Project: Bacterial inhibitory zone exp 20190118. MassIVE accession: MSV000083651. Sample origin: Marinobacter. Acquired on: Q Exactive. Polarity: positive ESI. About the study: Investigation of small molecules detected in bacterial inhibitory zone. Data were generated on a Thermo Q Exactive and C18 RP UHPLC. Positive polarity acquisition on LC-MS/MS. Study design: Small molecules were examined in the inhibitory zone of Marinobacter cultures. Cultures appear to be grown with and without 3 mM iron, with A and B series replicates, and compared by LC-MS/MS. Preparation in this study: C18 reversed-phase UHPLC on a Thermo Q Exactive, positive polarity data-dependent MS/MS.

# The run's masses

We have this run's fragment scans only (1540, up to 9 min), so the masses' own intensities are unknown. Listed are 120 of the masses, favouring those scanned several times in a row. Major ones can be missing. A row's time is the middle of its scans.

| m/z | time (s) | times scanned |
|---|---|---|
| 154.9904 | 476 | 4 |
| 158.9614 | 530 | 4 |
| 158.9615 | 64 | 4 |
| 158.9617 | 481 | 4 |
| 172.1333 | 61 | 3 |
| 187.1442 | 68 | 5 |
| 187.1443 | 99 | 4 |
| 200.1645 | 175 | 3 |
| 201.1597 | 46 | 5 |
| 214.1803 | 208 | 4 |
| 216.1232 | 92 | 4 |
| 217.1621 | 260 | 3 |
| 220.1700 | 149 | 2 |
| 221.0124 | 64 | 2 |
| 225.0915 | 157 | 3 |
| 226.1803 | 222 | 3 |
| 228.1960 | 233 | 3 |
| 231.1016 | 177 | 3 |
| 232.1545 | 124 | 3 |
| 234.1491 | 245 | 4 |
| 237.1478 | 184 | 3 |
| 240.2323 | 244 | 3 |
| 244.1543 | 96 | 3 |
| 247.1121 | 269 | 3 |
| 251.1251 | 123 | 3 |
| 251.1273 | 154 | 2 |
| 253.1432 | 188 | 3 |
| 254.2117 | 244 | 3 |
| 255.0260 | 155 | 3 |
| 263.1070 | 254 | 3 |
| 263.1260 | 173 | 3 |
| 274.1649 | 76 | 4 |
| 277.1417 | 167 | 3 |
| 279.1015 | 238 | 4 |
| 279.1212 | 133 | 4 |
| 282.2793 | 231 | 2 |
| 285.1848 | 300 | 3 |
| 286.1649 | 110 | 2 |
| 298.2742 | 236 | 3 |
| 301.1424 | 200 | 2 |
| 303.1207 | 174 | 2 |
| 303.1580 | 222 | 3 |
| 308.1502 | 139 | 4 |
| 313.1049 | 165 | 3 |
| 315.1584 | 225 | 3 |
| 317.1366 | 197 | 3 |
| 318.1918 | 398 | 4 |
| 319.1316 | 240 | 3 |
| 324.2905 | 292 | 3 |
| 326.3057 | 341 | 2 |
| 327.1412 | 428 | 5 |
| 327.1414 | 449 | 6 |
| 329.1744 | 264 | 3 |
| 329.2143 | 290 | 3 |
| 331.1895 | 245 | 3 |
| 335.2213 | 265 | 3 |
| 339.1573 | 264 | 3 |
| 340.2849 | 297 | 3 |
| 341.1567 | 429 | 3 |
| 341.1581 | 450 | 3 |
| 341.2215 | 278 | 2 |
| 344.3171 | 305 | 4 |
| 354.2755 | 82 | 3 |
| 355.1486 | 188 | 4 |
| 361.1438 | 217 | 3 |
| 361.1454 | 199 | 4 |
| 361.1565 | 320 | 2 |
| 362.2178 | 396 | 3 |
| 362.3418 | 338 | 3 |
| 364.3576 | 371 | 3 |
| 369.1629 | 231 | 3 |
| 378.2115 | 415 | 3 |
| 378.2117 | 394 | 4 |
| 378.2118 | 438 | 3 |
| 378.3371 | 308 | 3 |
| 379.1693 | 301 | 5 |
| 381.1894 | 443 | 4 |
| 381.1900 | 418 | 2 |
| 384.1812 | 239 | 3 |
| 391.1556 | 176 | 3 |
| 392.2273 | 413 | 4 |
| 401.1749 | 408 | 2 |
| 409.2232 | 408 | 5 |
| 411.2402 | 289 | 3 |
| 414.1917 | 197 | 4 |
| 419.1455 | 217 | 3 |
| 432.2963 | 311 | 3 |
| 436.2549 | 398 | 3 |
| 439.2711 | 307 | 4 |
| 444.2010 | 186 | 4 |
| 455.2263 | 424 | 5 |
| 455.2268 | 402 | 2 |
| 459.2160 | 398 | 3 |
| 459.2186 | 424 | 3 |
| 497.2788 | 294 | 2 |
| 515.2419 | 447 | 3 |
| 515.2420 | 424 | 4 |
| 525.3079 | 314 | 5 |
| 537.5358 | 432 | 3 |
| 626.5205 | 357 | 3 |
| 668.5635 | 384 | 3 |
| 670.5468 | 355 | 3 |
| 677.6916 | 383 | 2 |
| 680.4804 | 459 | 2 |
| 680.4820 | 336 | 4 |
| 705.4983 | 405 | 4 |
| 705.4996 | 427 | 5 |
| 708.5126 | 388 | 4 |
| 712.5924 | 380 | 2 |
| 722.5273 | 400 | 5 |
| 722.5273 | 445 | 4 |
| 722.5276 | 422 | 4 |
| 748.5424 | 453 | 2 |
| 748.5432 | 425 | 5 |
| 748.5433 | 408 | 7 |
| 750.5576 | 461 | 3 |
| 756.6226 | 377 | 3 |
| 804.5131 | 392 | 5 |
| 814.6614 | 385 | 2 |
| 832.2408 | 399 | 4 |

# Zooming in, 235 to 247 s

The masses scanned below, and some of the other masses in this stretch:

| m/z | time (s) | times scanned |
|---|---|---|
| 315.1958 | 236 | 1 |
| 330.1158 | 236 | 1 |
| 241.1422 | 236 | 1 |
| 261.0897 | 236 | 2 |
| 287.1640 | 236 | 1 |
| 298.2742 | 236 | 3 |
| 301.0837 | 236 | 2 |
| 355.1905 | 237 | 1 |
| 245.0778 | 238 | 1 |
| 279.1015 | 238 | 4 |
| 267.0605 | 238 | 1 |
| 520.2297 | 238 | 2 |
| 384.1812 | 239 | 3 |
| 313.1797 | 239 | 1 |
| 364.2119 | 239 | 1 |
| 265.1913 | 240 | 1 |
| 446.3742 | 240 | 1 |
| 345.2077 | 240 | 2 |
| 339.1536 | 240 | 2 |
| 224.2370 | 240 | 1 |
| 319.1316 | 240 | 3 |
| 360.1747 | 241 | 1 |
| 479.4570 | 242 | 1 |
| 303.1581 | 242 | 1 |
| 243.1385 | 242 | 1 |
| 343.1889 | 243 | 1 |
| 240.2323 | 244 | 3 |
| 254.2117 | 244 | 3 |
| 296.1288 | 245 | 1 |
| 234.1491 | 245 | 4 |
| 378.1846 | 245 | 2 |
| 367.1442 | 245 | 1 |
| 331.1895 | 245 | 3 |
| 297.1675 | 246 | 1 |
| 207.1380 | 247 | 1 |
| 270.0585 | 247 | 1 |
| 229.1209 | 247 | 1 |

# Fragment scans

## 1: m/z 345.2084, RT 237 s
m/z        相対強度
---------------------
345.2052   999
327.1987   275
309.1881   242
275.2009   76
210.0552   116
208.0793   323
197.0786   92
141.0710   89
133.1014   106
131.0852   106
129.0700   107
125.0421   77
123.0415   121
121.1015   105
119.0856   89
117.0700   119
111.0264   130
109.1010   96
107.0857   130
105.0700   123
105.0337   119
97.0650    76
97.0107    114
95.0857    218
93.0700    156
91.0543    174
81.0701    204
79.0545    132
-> Best ion formula, uncertain: C21H29O4+.
Annotated peaks:
79.0545 C6H7+
81.0701 C6H9+
91.0543 C7H7+
93.0700 C7H9+
95.0857 C7H11+
97.0650 C6H9O+
105.0337 C7H5O+
105.0700 C8H9+
107.0857 C8H11+
109.1010 C8H13+
117.0700 C9H9+
119.0856 C9H11+
121.1015 C9H13+
129.0700 C10H9+
131.0852 C10H11+
133.1014 C10H13+
141.0710 C11H9+
275.2009 C18H27O2+ loss of C3H2O2
327.1987 C21H27O3+ loss of H2O
345.2052 precursor

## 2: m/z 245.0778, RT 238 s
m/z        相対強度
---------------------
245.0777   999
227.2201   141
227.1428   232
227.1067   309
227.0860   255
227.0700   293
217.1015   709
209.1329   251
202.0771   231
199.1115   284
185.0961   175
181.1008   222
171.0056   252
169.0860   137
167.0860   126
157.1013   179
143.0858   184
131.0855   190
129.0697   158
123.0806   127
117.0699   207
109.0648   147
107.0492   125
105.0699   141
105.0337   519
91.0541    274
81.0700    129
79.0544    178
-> Fragments with one fitting formula: 143.0858 C11H11+, 131.0855 C10H11+, 117.0699 C9H9+, 105.0699 C8H9+, 81.0700 C6H9+, 79.0544 C6H7+.

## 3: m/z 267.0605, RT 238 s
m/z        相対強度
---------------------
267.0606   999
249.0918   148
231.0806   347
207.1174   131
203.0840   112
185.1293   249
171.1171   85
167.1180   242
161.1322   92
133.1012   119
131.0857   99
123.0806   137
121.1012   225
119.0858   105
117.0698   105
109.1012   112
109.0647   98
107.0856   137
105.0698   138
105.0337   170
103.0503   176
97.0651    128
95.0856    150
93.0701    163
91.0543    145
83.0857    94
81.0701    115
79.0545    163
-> Fragments with one fitting formula: 131.0857 C10H11+, 109.1012 C8H13+, 107.0856 C8H11+, 105.0698 C8H9+, 95.0856 C7H11+, 91.0543 C7H7+, 83.0857 C6H11+, 81.0701 C6H9+, 79.0545 C6H7+. Commonly read as 91.0543 (benzyl or tropylium), though other structures fit.

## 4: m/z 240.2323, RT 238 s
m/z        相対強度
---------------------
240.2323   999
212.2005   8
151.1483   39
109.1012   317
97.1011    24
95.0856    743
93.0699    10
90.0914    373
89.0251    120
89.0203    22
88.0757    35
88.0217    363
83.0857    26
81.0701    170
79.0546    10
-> Ion C15H30NO+, likely [M+H]+ of C15H29NO; structure open.
Annotated peaks:
81.0701 C6H9+ loss of C9H21NO
88.0757 C4H10NO+ loss of C11H20
90.0914 C4H12NO+ loss of C11H18
95.0856 C7H11+ loss of C8H19NO
109.1012 C8H13+ loss of C7H17NO
151.1483 C11H19+ loss of C4H11NO
240.2323 precursor

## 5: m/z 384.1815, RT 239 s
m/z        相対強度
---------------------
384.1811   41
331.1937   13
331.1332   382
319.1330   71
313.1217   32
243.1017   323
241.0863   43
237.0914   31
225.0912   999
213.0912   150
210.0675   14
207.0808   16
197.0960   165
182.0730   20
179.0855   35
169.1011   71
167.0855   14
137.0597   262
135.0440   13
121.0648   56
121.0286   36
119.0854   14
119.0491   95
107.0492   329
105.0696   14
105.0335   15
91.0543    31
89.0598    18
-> Tentatively 2,6-bis[[2-hydroxy-3-(hydroxymethyl)phenyl]methyl]phenol, OCc1cccc(Cc2cccc(Cc3cccc(CO)c3O)c2O)c1O or a related isomer (C22H22O5, [M+NH4]+).
Structure candidates for C22H22O5 [M+NH4]+, most likely first:
2,6-bis[[2-hydroxy-3-(hydroxymethyl)phenyl]methyl]phenol, OCc1cccc(Cc2cccc(Cc3cccc(CO)c3O)c2O)c1O, p=0.27
other, p=0.73
Annotated peaks:
107.0492 C7H7O+
119.0491 C8H7O+
121.0648 C8H9O+
137.0597 C8H9O2+
169.1011 C13H13+
197.0960 C14H13O+ loss of C8H13NO4
213.0912 C14H13O2+ loss of C8H13NO3
225.0912 C15H13O2+ loss of C7H13NO3
241.0863 C15H13O3+ loss of C7H13NO2
243.1017 C15H15O3+ loss of C7H11NO2
319.1330 C21H19O3+
331.1332 C22H19O3+ loss of 2 H2O + NH3
384.1811 precursor

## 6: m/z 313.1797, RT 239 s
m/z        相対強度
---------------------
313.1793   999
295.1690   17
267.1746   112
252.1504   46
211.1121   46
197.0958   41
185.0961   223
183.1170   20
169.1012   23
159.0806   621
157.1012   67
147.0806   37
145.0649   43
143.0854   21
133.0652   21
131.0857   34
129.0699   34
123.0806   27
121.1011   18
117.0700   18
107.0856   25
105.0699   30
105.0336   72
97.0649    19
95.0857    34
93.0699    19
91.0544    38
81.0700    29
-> Ion formula C20H25O3+; adduct and structure open.
Annotated peaks:
81.0700 C6H9+
91.0544 C7H7+
95.0857 C7H11+
105.0336 C7H5O+
105.0699 C8H9+
107.0856 C8H11+
123.0806 C8H11O+ loss of C12H14O2
129.0699 C10H9+ loss of C10H16O3
131.0857 C10H11+ loss of C10H14O3
145.0649 C10H9O+ loss of C10H16O2
147.0806 C10H11O+ loss of C10H14O2
157.1012 C12H13+ loss of C8H12O3
159.0806 C11H11O+ loss of C9H14O2
185.0961 C13H13O+ loss of C7H12O2
197.0958 C14H13O+ loss of C6H12O2
211.1121 C15H15O+ loss of C5H10O2
267.1746 C19H23O+ loss of CH2O2
313.1793 precursor

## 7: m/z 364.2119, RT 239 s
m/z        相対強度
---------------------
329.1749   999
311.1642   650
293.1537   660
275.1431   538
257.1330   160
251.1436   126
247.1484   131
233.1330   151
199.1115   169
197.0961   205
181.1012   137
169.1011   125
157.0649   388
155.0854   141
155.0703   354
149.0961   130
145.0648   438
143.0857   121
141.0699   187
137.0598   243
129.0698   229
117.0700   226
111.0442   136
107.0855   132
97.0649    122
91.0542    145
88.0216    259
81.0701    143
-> Ion C20H30NO5+, likely [M+NH4]+ of C20H26O5; structure open.
Annotated peaks:
81.0701 C6H9+
91.0542 C7H7+
97.0649 C6H9O+
107.0855 C8H11+
111.0442 C6H7O2+
117.0700 C9H9+
129.0698 C10H9+
137.0598 C8H9O2+
141.0699 C11H9+
143.0857 C11H11+
145.0648 C10H9O+
149.0961 C10H13O+
155.0703 C8H11O3+
155.0854 C12H11+
157.0649 C11H9O+
169.1011 C13H13+ loss of C7H17NO5
181.1012 C14H13+
197.0961 C14H13O+
199.1115 C14H15O+ loss of C6H15NO4
233.1330 C18H17+
247.1484 C19H19+
251.1436 C18H19O+
275.1431 C20H19O+
293.1537 C20H21O2+
311.1642 C20H23O3+ loss of 2 H2O + NH3
329.1749 C20H25O4+ loss of H2O + NH3

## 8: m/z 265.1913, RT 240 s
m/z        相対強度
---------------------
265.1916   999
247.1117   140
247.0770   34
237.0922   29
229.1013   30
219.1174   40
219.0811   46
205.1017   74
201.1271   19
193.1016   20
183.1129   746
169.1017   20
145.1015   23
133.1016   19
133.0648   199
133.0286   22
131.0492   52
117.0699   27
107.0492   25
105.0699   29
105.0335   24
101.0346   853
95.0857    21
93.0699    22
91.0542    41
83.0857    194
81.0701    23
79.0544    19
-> Ion formula C15H25N2O2+; adduct and structure open.
Annotated peaks:
83.0857 C6H11+ loss of C9H14N2O2
91.0542 C7H7+ loss of C8H18N2O2
101.0346 C3H5N2O2+ loss of C12H20
131.0492 C9H7O+
133.0648 C9H9O+ loss of C6H16N2O
183.1129 C9H15N2O2+ loss of C6H10
265.1916 precursor

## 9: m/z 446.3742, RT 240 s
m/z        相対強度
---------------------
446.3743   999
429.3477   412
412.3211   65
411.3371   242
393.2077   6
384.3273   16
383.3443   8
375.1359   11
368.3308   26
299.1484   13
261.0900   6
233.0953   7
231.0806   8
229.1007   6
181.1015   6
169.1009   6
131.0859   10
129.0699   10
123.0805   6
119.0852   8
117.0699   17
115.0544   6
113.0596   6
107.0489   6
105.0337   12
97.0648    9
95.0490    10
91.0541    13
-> Ion formula C27H48N3O2+; adduct and structure open.
Annotated peaks:
117.0699 C9H9+
411.3371 C27H43N2O+ loss of H2O + NH3
429.3477 C27H45N2O2+ loss of NH3
446.3743 precursor

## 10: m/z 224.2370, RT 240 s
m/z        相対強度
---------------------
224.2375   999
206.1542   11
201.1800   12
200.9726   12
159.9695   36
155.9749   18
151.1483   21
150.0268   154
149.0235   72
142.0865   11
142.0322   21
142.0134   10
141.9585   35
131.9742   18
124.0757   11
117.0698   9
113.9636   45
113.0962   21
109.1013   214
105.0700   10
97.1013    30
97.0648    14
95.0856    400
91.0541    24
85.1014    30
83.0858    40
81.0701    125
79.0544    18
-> Ion formula C15H30N+; adduct and structure open.
Annotated peaks:
79.0544 C6H7+
81.0701 C6H9+ loss of C9H21N
83.0858 C6H11+ loss of C9H19N
85.1014 C6H13+ loss of C9H17N
95.0856 C7H11+ loss of C8H19N
97.1013 C7H13+ loss of C8H17N
109.1013 C8H13+ loss of C7H17N
151.1483 C11H19+ loss of C4H11N
224.2375 precursor

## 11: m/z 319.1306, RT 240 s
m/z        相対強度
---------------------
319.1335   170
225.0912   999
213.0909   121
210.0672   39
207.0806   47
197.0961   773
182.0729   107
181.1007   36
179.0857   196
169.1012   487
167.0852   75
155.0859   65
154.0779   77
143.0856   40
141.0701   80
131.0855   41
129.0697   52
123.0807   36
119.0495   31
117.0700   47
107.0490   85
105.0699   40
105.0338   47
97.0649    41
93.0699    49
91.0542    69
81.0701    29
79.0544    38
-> Ranked ion formulas (unconfirmed): C21H19O3+ 0.19. Fragments with one fitting formula: 155.0859 C12H11+, 141.0701 C11H9+, 91.0542 C7H7+.

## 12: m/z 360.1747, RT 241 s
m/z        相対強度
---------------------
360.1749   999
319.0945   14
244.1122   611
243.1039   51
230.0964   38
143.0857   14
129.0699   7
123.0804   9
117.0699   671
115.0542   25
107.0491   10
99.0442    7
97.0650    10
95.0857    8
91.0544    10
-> Ion C27H22N+, likely [M+H]+ of C27H21N; structure open.
Annotated peaks:
117.0699 C9H9+
230.0964 C17H12N+ loss of C10H10
244.1122 C18H14N+ loss of C9H8
360.1749 precursor

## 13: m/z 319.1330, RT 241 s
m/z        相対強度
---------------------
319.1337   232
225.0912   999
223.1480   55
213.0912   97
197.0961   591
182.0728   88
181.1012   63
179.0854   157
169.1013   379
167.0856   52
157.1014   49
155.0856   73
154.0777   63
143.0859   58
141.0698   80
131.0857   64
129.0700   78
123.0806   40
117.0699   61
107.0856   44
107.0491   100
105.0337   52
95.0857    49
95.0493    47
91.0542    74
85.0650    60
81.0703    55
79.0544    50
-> Ranked ion formulas (unconfirmed): C21H19O3+ 0.53. Under C21H19O3+: assigned ions: 225.0912 C15H13O2+, 213.0912 C14H13O2+, 197.0961 C14H13O+, 181.1012 C14H13+, 179.0854 C14H11+, 169.1013 C13H13+, 167.0856 C13H11+, 157.1014 C12H13+, 155.0856 C12H11+, 143.0859 C11H11+, 141.0698 C11H9+, 131.0857 C10H11+, 129.0700 C10H9+, 123.0806 C8H11O+, 117.0699 C9H9+, 107.0856 C8H11+, 107.0491 C7H7O+, 105.0337 C7H5O+, 95.0857 C7H11+, 95.0493 C6H7O+, 91.0542 C7H7+, 85.0650 C5H9O+, 81.0703 C6H9+, 79.0544 C6H7+.

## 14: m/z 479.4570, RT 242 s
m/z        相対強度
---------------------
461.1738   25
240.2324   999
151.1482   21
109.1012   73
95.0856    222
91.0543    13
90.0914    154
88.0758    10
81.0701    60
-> Elutes with scan 4, and together they fit one molecule, C15H29NO, as [M+H]+ there and [2M+H]+ here. From this scan alone: Possibly a dimer of the ion at 240.2324. Ranked ion formulas (unconfirmed): C30H59N2O2+ 0.63. The first would be C30H58N2O2 as [M+H]+. Under C30H59N2O2+: fragments: 240.2324 C15H30NO+, 109.1012 C8H13+, 95.0856 C7H11+, 90.0914 C4H12NO+, 81.0701 C6H9+.

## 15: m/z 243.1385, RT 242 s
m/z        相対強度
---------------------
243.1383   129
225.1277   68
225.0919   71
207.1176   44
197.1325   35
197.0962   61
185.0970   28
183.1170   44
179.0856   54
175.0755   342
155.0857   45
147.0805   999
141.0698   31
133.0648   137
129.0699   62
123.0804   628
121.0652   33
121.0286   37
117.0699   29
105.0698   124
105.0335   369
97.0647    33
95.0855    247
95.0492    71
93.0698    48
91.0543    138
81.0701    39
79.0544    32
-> Ion C16H19O2+, likely [M+H]+ of C16H18O2; structure open.
Structure candidates for C16H18O2 [M+H]+, most likely first:
C#CCCCC(=O)CCCC(=O)c1ccccc1 (in silico), p=0.11
other, p=0.89
Annotated peaks:
91.0543 C7H7+ loss of C9H12O2
93.0698 C7H9+ loss of C9H10O2
95.0492 C6H7O+ loss of C10H12O
95.0855 C7H11+ loss of C9H8O2
105.0335 C7H5O+ loss of C9H14O
105.0698 C8H9+ loss of C8H10O2
123.0804 C8H11O+ loss of C8H8O
129.0699 C10H9+ loss of C6H10O2
133.0648 C9H9O+ loss of C7H10O
147.0805 C10H11O+ loss of C6H8O
155.0857 C12H11+ loss of C4H8O2
175.0755 C11H11O2+ loss of C5H8
179.0856 C14H11+
183.1170 C14H15+ loss of C2H4O2
197.0962 C14H13O+ loss of C2H6O
207.1176 C16H15+ loss of 2 H2O
225.1277 C16H17O+ loss of H2O
243.1383 precursor

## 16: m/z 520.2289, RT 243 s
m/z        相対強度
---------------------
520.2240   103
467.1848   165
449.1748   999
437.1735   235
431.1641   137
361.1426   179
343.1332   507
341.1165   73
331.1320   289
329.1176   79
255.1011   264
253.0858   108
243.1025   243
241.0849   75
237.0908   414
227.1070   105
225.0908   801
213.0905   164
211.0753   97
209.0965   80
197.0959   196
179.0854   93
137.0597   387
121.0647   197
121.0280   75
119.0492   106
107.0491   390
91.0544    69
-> Best ion formula, uncertain: C30H34NO7+.
Annotated peaks:
91.0544 C7H7+
107.0491 C7H7O+
119.0492 C8H7O+
121.0280 C7H5O2+
121.0647 C8H9O+
137.0597 C8H9O2+
179.0854 C14H11+
197.0959 C14H13O+
209.0965 C15H13O+
211.0753 C14H11O2+
213.0905 C14H13O2+
225.0908 C15H13O2+
227.1070 C15H15O2+
237.0908 C16H13O2+
241.0849 C15H13O3+
243.1025 C15H15O3+
253.0858 C16H13O3+
255.1011 C16H15O3+
329.1176 C22H17O3+ loss of C8H17NO4
331.1320 C22H19O3+ loss of C8H15NO4
341.1165 C23H17O3+ loss of C7H17NO4
343.1332 C23H19O3+ loss of C7H15NO4
361.1426 C23H21O4+ loss of C7H13NO3
431.1641 C30H23O3+
437.1735 C29H25O4+
449.1748 C30H25O4+
467.1848 C30H27O5+ loss of 2 H2O + NH3

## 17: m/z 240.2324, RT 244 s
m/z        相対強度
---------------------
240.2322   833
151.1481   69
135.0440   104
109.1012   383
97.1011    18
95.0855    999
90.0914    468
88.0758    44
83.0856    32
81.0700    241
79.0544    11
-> Ion C15H30NO+, likely [M+H]+ of C15H29NO; structure open.
Annotated peaks:
81.0700 C6H9+ loss of C9H21NO
88.0758 C4H10NO+ loss of C11H20
90.0914 C4H12NO+ loss of C11H18
95.0855 C7H11+ loss of C8H19NO
109.1012 C8H13+ loss of C7H17NO
151.1481 C11H19+ loss of C4H11NO
240.2322 precursor

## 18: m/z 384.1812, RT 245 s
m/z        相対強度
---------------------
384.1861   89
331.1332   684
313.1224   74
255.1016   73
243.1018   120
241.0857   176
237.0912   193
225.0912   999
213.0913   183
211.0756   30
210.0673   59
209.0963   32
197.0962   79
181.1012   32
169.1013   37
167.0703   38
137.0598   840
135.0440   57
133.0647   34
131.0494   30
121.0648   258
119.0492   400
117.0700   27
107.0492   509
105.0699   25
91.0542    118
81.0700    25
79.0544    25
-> Tentatively 2,6-bis[[2-hydroxy-3-(hydroxymethyl)phenyl]methyl]phenol, OCc1cccc(Cc2cccc(Cc3cccc(CO)c3O)c2O)c1O or a related isomer (C22H22O5, [M+NH4]+).
Structure candidates for C22H22O5 [M+NH4]+, most likely first:
2,6-bis[[2-hydroxy-3-(hydroxymethyl)phenyl]methyl]phenol, OCc1cccc(Cc2cccc(Cc3cccc(CO)c3O)c2O)c1O, p=0.27
other, p=0.73
Annotated peaks:
91.0542 C7H7+
107.0492 C7H7O+
119.0492 C8H7O+
121.0648 C8H9O+
135.0440 C8H7O2+
137.0598 C8H9O2+
197.0962 C14H13O+ loss of C8H13NO4
213.0913 C14H13O2+ loss of C8H13NO3
225.0912 C15H13O2+ loss of C7H13NO3
237.0912 C16H13O2+ loss of C6H13NO3
241.0857 C15H13O3+ loss of C7H13NO2
243.1018 C15H15O3+ loss of C7H11NO2
255.1016 C16H15O3+ loss of C6H11NO2
313.1224 C22H17O2+
331.1332 C22H19O3+ loss of 2 H2O + NH3

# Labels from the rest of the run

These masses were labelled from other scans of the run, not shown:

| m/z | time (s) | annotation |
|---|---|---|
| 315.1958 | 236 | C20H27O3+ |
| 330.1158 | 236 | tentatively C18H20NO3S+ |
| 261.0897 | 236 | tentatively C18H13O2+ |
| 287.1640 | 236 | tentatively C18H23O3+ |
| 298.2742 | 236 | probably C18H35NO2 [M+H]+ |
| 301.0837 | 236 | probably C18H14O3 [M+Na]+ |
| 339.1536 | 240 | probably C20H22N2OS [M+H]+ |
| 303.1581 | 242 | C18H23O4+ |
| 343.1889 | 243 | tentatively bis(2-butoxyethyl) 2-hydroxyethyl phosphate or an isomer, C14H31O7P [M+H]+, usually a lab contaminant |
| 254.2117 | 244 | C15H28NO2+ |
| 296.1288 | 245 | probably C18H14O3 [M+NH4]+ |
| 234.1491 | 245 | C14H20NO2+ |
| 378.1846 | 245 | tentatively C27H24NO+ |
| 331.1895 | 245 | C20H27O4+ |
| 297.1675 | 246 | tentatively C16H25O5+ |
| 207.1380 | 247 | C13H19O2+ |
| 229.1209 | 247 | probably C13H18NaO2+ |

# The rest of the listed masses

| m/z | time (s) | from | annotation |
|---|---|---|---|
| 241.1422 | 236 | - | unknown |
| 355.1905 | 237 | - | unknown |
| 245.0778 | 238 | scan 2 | unknown |
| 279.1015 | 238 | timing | probably [M+H]+ of the molecule that gives 301.0837 (C18H14O3) |
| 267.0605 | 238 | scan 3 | unknown |
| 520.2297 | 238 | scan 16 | tentatively C30H34NO7+ |
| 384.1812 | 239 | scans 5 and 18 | tentatively 2,6-bis[[2-hydroxy-3-(hydroxymethyl)phenyl]methyl]phenol or an isomer, C22H22O5 [M+NH4]+ |
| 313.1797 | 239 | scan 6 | C20H25O3+ |
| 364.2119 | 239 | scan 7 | probably C20H26O5 [M+NH4]+ |
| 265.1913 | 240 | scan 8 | C15H25N2O2+ |
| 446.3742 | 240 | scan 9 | C27H48N3O2+ |
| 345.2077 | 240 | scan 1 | tentatively C21H29O4+ |
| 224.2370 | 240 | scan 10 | C15H30N+ |
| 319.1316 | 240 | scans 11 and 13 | unknown |
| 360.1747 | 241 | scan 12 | probably C27H21N [M+H]+ |
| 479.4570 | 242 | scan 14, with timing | probably [2M+H]+ of the molecule that gives 240.2323 (C15H29NO) |
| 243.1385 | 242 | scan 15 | probably C16H18O2 [M+H]+ |
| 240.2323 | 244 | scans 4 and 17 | probably C15H29NO [M+H]+ |
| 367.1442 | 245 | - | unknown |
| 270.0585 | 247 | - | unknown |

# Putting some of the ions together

- At 236 s, 2 masses probably come from one molecule, C18H14O3: 301.0837 [M+Na]+ and 279.1015 [M+H]+.
- At 244 s, 2 masses probably come from one molecule, C15H29NO: 240.2323 [M+H]+ and 479.4570 [2M+H]+.